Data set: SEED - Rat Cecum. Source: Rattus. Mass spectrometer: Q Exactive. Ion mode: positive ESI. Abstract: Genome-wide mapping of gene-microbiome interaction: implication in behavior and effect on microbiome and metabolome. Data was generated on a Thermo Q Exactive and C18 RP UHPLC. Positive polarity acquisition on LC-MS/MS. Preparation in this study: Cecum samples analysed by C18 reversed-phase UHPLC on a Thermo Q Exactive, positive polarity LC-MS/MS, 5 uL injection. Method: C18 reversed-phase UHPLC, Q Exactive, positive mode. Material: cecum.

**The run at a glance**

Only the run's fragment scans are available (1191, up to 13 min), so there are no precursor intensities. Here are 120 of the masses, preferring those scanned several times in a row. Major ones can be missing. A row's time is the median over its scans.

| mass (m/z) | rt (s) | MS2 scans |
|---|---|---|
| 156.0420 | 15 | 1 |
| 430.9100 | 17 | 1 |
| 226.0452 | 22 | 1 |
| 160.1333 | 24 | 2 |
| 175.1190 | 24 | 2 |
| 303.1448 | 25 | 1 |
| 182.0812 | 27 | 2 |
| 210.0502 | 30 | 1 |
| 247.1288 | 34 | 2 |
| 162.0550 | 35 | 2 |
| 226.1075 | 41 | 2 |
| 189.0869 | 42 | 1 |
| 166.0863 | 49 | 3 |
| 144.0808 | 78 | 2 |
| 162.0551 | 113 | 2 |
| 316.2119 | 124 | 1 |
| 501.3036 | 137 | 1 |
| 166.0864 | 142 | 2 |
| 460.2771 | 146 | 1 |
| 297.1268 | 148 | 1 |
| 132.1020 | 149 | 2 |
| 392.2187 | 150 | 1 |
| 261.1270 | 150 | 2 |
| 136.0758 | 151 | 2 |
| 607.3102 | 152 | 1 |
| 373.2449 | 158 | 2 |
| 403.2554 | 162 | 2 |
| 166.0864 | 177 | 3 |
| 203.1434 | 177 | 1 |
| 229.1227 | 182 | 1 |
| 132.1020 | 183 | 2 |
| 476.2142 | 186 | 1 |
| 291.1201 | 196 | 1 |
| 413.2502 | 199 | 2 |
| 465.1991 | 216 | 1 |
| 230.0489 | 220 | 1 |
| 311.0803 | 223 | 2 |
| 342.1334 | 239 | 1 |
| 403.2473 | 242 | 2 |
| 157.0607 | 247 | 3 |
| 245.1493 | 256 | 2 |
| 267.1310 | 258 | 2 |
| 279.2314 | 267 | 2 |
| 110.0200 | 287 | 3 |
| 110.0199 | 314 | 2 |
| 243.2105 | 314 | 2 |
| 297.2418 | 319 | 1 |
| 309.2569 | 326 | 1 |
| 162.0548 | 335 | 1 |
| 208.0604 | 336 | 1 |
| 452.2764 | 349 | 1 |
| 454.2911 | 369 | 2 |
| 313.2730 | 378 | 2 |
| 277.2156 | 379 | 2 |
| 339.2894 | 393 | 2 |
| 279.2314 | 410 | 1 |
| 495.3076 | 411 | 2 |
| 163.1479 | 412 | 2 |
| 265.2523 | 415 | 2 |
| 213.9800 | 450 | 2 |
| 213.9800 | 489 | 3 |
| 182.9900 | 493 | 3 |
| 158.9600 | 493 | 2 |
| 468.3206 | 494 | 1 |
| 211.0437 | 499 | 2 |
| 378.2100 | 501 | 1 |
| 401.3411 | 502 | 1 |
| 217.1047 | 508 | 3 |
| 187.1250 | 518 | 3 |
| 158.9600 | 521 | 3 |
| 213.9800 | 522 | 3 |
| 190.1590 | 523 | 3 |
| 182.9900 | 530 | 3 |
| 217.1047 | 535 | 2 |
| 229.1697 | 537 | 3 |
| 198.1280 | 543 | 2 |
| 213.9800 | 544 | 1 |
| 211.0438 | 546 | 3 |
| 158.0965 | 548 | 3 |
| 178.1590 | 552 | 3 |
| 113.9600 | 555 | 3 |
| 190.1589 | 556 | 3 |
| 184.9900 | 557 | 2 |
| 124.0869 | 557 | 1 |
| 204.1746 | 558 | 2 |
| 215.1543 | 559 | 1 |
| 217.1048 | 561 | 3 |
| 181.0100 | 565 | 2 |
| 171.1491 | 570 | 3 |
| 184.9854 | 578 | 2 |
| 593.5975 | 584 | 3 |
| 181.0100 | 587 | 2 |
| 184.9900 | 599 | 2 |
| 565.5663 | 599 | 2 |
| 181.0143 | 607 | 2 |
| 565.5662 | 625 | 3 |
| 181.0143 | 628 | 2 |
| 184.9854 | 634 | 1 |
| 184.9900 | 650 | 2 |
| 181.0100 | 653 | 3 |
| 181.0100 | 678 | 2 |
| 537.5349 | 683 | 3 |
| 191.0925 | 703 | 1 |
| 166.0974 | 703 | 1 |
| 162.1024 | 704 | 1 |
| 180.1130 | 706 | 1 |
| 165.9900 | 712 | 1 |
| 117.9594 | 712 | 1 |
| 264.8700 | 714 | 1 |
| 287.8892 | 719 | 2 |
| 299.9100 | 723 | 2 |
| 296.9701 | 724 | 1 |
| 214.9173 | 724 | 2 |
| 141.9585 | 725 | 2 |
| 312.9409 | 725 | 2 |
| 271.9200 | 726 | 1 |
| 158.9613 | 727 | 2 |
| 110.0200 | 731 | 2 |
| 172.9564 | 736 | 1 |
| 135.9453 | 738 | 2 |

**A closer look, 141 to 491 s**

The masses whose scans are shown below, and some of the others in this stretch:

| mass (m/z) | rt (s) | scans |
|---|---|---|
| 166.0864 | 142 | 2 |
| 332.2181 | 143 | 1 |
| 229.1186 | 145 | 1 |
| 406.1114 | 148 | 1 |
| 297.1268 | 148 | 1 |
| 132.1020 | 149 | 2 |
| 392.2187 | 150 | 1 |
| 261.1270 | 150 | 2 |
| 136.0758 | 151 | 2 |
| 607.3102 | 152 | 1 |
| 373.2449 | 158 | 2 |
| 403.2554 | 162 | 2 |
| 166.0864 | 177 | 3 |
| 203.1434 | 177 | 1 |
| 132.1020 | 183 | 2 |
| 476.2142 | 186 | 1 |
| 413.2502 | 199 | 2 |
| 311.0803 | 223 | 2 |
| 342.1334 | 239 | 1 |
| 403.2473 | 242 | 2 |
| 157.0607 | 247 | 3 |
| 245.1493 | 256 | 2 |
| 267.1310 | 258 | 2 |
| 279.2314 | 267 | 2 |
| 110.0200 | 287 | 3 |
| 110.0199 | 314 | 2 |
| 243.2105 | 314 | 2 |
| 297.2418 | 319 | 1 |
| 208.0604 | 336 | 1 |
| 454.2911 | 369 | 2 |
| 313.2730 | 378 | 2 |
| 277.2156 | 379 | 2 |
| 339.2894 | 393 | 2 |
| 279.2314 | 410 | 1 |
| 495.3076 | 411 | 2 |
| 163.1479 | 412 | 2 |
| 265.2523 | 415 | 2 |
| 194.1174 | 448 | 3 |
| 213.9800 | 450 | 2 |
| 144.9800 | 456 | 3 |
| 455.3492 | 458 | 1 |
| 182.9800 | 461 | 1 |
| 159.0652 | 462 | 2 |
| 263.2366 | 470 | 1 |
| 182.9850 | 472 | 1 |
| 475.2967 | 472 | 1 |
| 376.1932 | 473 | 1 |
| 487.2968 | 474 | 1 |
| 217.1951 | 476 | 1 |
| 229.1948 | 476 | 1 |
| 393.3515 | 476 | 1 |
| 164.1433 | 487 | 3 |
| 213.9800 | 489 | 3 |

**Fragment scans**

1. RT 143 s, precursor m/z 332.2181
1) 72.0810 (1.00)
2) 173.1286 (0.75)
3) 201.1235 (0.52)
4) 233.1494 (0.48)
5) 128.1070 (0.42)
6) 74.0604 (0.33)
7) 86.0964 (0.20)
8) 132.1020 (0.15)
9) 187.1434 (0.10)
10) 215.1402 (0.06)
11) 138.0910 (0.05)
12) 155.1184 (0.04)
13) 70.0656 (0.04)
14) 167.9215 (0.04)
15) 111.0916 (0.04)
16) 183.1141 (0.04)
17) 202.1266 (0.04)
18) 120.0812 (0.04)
Ion C15H30N3O5+, likely [M+H]+ of C15H29N3O5; structure open. Class: Polypeptides.
Peak assignments: 70.0656 = C4H8N+ | 72.0810 = C4H10N+ | 74.0604 = C3H8NO+ | 86.0964 = C5H12N+ | 128.1070 = C7H14NO+ | 132.1020 = C6H14NO2+ | 138.0910 = C8H12NO+ | 155.1184 = C8H15N2O+ | 173.1286 = C8H17N2O2+ | 187.1434 = C9H19N2O2+ | 201.1235 = C9H17N2O3+ | 233.1494 = C10H21N2O4+ (C5H9NO lost)
Candidates for C15H29N3O5 [M+H]+, with the chance of each: Val-Thr-Leu, CC(C)CC(NC(=O)C(NC(=O)C(N)C(C)C)C(C)O)C(=O)O 0.16 | Val-Thr-Ile, CCC(C)C(NC(=O)C(NC(=O)C(N)C(C)C)C(C)O)C(=O)O 0.06 | other 0.78

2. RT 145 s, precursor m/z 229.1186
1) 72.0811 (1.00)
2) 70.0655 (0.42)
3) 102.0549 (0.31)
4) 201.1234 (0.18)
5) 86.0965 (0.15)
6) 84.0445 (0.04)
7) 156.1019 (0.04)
Tentative composition C10H17N2O4+. Class: Carboxylic acids and derivatives.
Peak assignments: 70.0655 = C4H8N+ | 72.0811 = C4H10N+ | 84.0445 = C4H6NO+ | 86.0965 = C5H12N+ | 102.0549 = C4H8NO2+ | 201.1234 = C9H17N2O3+ (CO lost)

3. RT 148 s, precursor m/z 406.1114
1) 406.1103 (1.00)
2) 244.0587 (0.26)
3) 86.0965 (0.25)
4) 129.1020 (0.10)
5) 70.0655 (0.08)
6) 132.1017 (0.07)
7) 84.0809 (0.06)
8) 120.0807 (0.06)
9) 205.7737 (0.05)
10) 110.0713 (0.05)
Tentative composition C17H21NNaO9+. Another ion of the same compound would help confirm this.
Peak assignments: 70.0655 = C4H8N+ | 84.0809 = C5H10N+ | 86.0965 = C5H12N+ | 120.0807 = C8H10N+ | 132.1017 = C6H14NO2+ | 244.0587 = C11H11NNaO4+ | 406.1103 = C17H21NNaO9+ (precursor)

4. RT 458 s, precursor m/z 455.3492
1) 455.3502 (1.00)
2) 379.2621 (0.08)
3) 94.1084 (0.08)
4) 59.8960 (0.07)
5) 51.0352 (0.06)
Composition C28H48NaO3+; not identified further. Another ion of the same compound would help confirm this.

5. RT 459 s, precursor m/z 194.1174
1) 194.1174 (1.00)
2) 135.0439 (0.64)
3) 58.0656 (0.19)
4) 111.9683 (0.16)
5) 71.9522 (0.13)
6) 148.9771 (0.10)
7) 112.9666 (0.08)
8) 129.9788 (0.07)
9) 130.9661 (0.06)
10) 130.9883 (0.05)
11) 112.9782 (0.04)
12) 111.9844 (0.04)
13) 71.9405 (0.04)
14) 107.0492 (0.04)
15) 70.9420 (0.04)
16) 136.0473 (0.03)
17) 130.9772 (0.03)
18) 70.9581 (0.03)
Ion C11H16NO2+, likely [M]+ of C11H16NO2; structure open.
Peak assignments: 58.0656 = C3H8N+ | 107.0492 = C7H7O+ (C4H9NO lost) | 135.0439 = C8H7O2+ (C3H9N lost) | 194.1174 = C11H16NO2+ (precursor)
Candidates for C11H16NO2 [M]+, with the chance of each: (4-carboxyphenyl)methyl-trimethylazanium, C[N+](C)(C)Cc1ccc(C(=O)O)cc1 0.53 | other 0.47

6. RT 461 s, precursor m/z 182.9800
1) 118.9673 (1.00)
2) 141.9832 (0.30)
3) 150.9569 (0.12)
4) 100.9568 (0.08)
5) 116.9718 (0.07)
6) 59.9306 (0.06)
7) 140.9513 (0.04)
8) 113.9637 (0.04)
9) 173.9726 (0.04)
Reads as inorganic or metal-containing ion.

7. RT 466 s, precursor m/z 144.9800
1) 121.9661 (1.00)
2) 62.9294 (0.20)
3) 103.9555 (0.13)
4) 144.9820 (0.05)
Reads as inorganic or metal-containing ion. A better scan would help confirm this.

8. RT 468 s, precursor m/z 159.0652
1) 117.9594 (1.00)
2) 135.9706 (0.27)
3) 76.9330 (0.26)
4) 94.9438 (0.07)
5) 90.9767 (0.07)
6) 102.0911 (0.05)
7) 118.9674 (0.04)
Reads as inorganic or metal-containing ion.

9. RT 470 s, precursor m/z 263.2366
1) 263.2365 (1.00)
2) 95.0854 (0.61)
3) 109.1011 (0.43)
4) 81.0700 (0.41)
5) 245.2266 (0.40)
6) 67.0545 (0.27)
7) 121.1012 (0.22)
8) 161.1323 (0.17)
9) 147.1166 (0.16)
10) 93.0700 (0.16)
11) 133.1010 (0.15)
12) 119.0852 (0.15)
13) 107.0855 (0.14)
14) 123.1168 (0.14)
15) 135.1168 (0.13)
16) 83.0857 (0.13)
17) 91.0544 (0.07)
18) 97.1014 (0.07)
Composition C18H31O+; not identified further. Class: Fatty Acyls.
Peak assignments: 67.0545 = C5H7+ | 81.0700 = C6H9+ | 83.0857 = C6H11+ | 91.0544 = C7H7+ | 93.0700 = C7H9+ | 95.0854 = C7H11+ | 97.1014 = C7H13+ | 107.0855 = C8H11+ | 109.1011 = C8H13+ | 119.0852 = C9H11+ | 121.1012 = C9H13+ | 123.1168 = C9H15+ | 133.1010 = C10H13+ | 135.1168 = C10H15+ | 147.1166 = C11H15+ | 161.1323 = C12H17+ | 245.2266 = C18H29+ (H2O lost) | 263.2365 = C18H31O+ (precursor)

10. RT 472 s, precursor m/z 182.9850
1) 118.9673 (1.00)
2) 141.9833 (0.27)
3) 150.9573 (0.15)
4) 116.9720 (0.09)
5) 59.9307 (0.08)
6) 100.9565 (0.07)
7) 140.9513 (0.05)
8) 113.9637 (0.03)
Reads as inorganic or metal-containing ion.

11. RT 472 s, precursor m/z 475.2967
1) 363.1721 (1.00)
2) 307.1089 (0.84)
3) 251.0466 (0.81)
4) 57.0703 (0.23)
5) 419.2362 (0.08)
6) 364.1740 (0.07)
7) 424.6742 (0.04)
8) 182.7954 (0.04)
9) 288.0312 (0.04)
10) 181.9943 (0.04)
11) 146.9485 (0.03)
[M+H]+ of C28H43O4P; best candidate, uncertain: bis(2,4-ditert-butylphenyl) hydrogen phosphate, CC(C)(C)c1ccc(OP(=O)(O)Oc2ccc(C(C)(C)C)cc2C(C)(C)C)c(C(C)(C)C)c1. Class: Organic phosphoric acids and derivatives.
Peak assignments: 57.0703 = C4H9+ | 251.0466 = C12H12O4P+ | 307.1089 = C16H20O4P+ | 363.1721 = C20H28O4P+
Candidates for C28H43O4P [M+H]+, with the chance of each: bis(2,4-ditert-butylphenyl) hydrogen phosphate, CC(C)(C)c1ccc(OP(=O)(O)Oc2ccc(C(C)(C)C)cc2C(C)(C)C)c(C(C)(C)C)c1 0.58 | other 0.42

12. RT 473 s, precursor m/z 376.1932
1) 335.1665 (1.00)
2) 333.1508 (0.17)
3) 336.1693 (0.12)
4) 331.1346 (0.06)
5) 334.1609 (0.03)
Ranked ion formulas (unconfirmed): C21H30NO3S+, score 0.14. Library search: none.

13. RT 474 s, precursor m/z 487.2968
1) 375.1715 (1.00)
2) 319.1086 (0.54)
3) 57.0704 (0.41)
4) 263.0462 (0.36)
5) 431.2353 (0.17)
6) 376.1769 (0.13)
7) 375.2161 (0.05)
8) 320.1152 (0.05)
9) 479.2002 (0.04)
[M+H]+ of C29H43O4P; best candidate, uncertain: CC(C)(C)c1cc2c(c(C(C)(C)C)c1)OP(=O)(O)Oc1c(cc(C(C)(C)C)cc1C(C)(C)C)C2. Class: Organic phosphoric acids and derivatives.
Peak assignments: 57.0704 = C4H9+ | 263.0462 = C13H12O4P+ | 319.1086 = C17H20O4P+ | 375.1715 = C21H28O4P+ | 431.2353 = C25H36O4P+ (C4H8 lost)
Candidates for C29H43O4P [M+H]+, with the chance of each: CC(C)(C)c1cc2c(c(C(C)(C)C)c1)OP(=O)(O)Oc1c(cc(C(C)(C)C)cc1C(C)(C)C)C2 0.52 | CC(C)(C)c1ccc2c(C(C)(C)C)c1Cc1c(C(C)(C)C)ccc(c1C(C)(C)C)OP(=O)(O)O2 0.04 | COP1(=O)Oc2c(cc(C(C)(C)C)cc2C(C)(C)C)-c2cc(C(C)(C)C)cc(C(C)(C)C)c2O1 0.04 | CC(C)(C)c1cc2c(c(C(C)(C)C)c1)Cc1c(cc(C(C)(C)C)cc1C(C)(C)C)OP(=O)(O)O2 0.04 | other 0.36

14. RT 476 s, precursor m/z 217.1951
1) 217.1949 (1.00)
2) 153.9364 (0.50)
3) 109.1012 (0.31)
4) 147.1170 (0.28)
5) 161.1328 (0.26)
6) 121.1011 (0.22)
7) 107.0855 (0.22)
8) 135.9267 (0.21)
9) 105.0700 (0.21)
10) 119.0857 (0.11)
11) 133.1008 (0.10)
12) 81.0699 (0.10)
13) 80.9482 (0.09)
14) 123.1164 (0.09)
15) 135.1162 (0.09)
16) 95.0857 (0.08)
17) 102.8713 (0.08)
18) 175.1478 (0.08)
Composition C16H25+; not identified further.
Peak assignments: 81.0699 = C6H9+ | 95.0857 = C7H11+ | 105.0700 = C8H9+ | 107.0855 = C8H11+ | 109.1012 = C8H13+ | 119.0857 = C9H11+ (C7H14 lost) | 121.1011 = C9H13+ (C7H12 lost) | 123.1164 = C9H15+ (C7H10 lost) | 133.1008 = C10H13+ (C6H12 lost) | 135.1162 = C10H15+ (C6H10 lost) | 147.1170 = C11H15+ (C5H10 lost) | 161.1328 = C12H17+ (C4H8 lost) | 175.1478 = C13H19+ (C3H6 lost) | 217.1949 = C16H25+ (precursor)

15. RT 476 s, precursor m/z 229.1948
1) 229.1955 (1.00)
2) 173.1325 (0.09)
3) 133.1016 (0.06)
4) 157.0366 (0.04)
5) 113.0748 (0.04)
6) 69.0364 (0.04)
Tentative composition C17H25+.
Peak assignments: 133.1016 = C10H13+ (C7H12 lost) | 173.1325 = C13H17+ (C4H8 lost) | 229.1955 = C17H25+ (precursor)

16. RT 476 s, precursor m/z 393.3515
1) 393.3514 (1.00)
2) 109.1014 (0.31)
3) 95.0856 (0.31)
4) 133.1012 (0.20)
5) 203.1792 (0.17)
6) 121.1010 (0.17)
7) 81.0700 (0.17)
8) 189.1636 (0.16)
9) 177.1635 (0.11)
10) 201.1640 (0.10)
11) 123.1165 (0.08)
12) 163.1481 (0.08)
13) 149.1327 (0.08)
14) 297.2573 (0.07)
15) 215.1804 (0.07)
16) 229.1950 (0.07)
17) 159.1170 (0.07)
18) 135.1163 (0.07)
Tentative composition C29H45+.
Peak assignments: 81.0700 = C6H9+ | 95.0856 = C7H11+ | 109.1014 = C8H13+ | 121.1010 = C9H13+ | 123.1165 = C9H15+ | 133.1012 = C10H13+ | 135.1163 = C10H15+ | 149.1327 = C11H17+ | 159.1170 = C12H15+ | 163.1481 = C12H19+ | 177.1635 = C13H21+ | 189.1636 = C14H21+ | 201.1640 = C15H21+ | 203.1792 = C15H23+ | 229.1950 = C17H25+ | 297.2573 = C22H33+ (C7H12 lost) | 393.3514 = C29H45+ (precursor)

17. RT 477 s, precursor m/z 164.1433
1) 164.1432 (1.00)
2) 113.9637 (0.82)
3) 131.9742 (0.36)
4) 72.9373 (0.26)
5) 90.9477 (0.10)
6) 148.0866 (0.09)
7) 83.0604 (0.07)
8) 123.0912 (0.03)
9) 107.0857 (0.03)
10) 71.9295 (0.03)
Reads as inorganic or metal-containing ion.

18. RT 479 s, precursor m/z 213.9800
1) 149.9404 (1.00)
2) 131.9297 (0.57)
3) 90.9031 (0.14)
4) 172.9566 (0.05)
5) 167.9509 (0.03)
Reads as inorganic or metal-containing ion.

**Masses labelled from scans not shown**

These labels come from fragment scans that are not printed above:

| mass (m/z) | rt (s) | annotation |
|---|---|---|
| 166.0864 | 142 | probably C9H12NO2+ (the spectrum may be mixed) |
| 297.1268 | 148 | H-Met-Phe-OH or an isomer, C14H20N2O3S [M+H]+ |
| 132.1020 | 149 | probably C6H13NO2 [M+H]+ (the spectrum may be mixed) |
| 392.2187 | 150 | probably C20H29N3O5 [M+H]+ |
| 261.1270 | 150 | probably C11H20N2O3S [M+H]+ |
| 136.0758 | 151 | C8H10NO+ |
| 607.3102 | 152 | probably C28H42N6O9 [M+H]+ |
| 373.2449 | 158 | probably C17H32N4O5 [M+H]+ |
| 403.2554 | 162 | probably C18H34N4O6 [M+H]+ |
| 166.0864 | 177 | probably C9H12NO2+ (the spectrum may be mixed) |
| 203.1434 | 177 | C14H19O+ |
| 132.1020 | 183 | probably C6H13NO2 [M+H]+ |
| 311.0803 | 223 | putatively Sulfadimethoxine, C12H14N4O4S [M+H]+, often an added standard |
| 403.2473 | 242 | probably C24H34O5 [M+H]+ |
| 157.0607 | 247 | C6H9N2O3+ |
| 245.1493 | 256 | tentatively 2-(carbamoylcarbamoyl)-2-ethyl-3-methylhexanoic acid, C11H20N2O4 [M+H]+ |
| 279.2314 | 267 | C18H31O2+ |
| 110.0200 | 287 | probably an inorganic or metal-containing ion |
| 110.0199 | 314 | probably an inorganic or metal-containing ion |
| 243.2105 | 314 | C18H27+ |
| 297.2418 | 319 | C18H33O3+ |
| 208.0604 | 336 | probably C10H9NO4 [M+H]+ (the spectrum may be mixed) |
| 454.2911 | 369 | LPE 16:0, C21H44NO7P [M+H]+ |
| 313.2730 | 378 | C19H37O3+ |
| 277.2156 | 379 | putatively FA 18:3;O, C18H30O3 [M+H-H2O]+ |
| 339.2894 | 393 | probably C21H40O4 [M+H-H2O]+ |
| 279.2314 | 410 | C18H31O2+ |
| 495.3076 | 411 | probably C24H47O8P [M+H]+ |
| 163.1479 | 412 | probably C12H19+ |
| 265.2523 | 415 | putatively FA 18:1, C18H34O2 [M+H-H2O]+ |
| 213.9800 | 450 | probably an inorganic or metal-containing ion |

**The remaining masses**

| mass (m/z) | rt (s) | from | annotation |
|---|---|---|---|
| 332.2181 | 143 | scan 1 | probably C15H29N3O5 [M+H]+ |
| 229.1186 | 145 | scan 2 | tentatively C10H17N2O4+ |
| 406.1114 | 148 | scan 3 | tentatively C17H21NNaO9+ |
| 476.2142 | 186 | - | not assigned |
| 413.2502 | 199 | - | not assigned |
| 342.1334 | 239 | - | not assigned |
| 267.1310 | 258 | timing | probably [M+Na]+ of the molecule that gives 245.1493 (C11H20N2O4) |
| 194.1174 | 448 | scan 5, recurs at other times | probably C11H16NO2 [M]+ (perhaps background, or a peak's tail) |
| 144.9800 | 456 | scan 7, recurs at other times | probably an inorganic or metal-containing ion (perhaps background, or a peak's tail) |
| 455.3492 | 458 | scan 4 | probably C28H48NaO3+ |
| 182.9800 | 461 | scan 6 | probably an inorganic or metal-containing ion |
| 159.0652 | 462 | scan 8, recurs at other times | probably an inorganic or metal-containing ion (perhaps background, or a peak's tail) |
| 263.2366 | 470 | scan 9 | C18H31O+ |
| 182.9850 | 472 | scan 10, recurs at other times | probably an inorganic or metal-containing ion (perhaps background, or a peak's tail) |
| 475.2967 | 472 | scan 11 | tentatively bis(2,4-ditert-butylphenyl) hydrogen phosphate, C28H43O4P [M+H]+, usually a lab contaminant |
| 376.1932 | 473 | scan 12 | not assigned |
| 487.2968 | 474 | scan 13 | tentatively CC(C)(C)c1cc2c(c(C(C)(C)C)c1)OP(=O)(O)Oc1c(cc(C(C)(C)C)cc1C(C)(C)C)C2, C29H43O4P [M+H]+, usually a lab contaminant |
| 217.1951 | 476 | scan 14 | C16H25+ |
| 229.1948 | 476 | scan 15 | tentatively C17H25+ |
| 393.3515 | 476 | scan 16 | tentatively C29H45+ |
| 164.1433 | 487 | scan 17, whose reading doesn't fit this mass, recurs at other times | not assigned (perhaps background, or a peak's tail) |
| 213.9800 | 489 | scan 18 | probably an inorganic or metal-containing ion |

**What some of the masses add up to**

- At 256 s, 2 masses probably come from one molecule, tentatively 2-(carbamoylcarbamoyl)-2-ethyl-3-methylhexanoic acid (C11H20N2O4): 245.1493 [M+H]+ and 267.1310 [M+Na]+.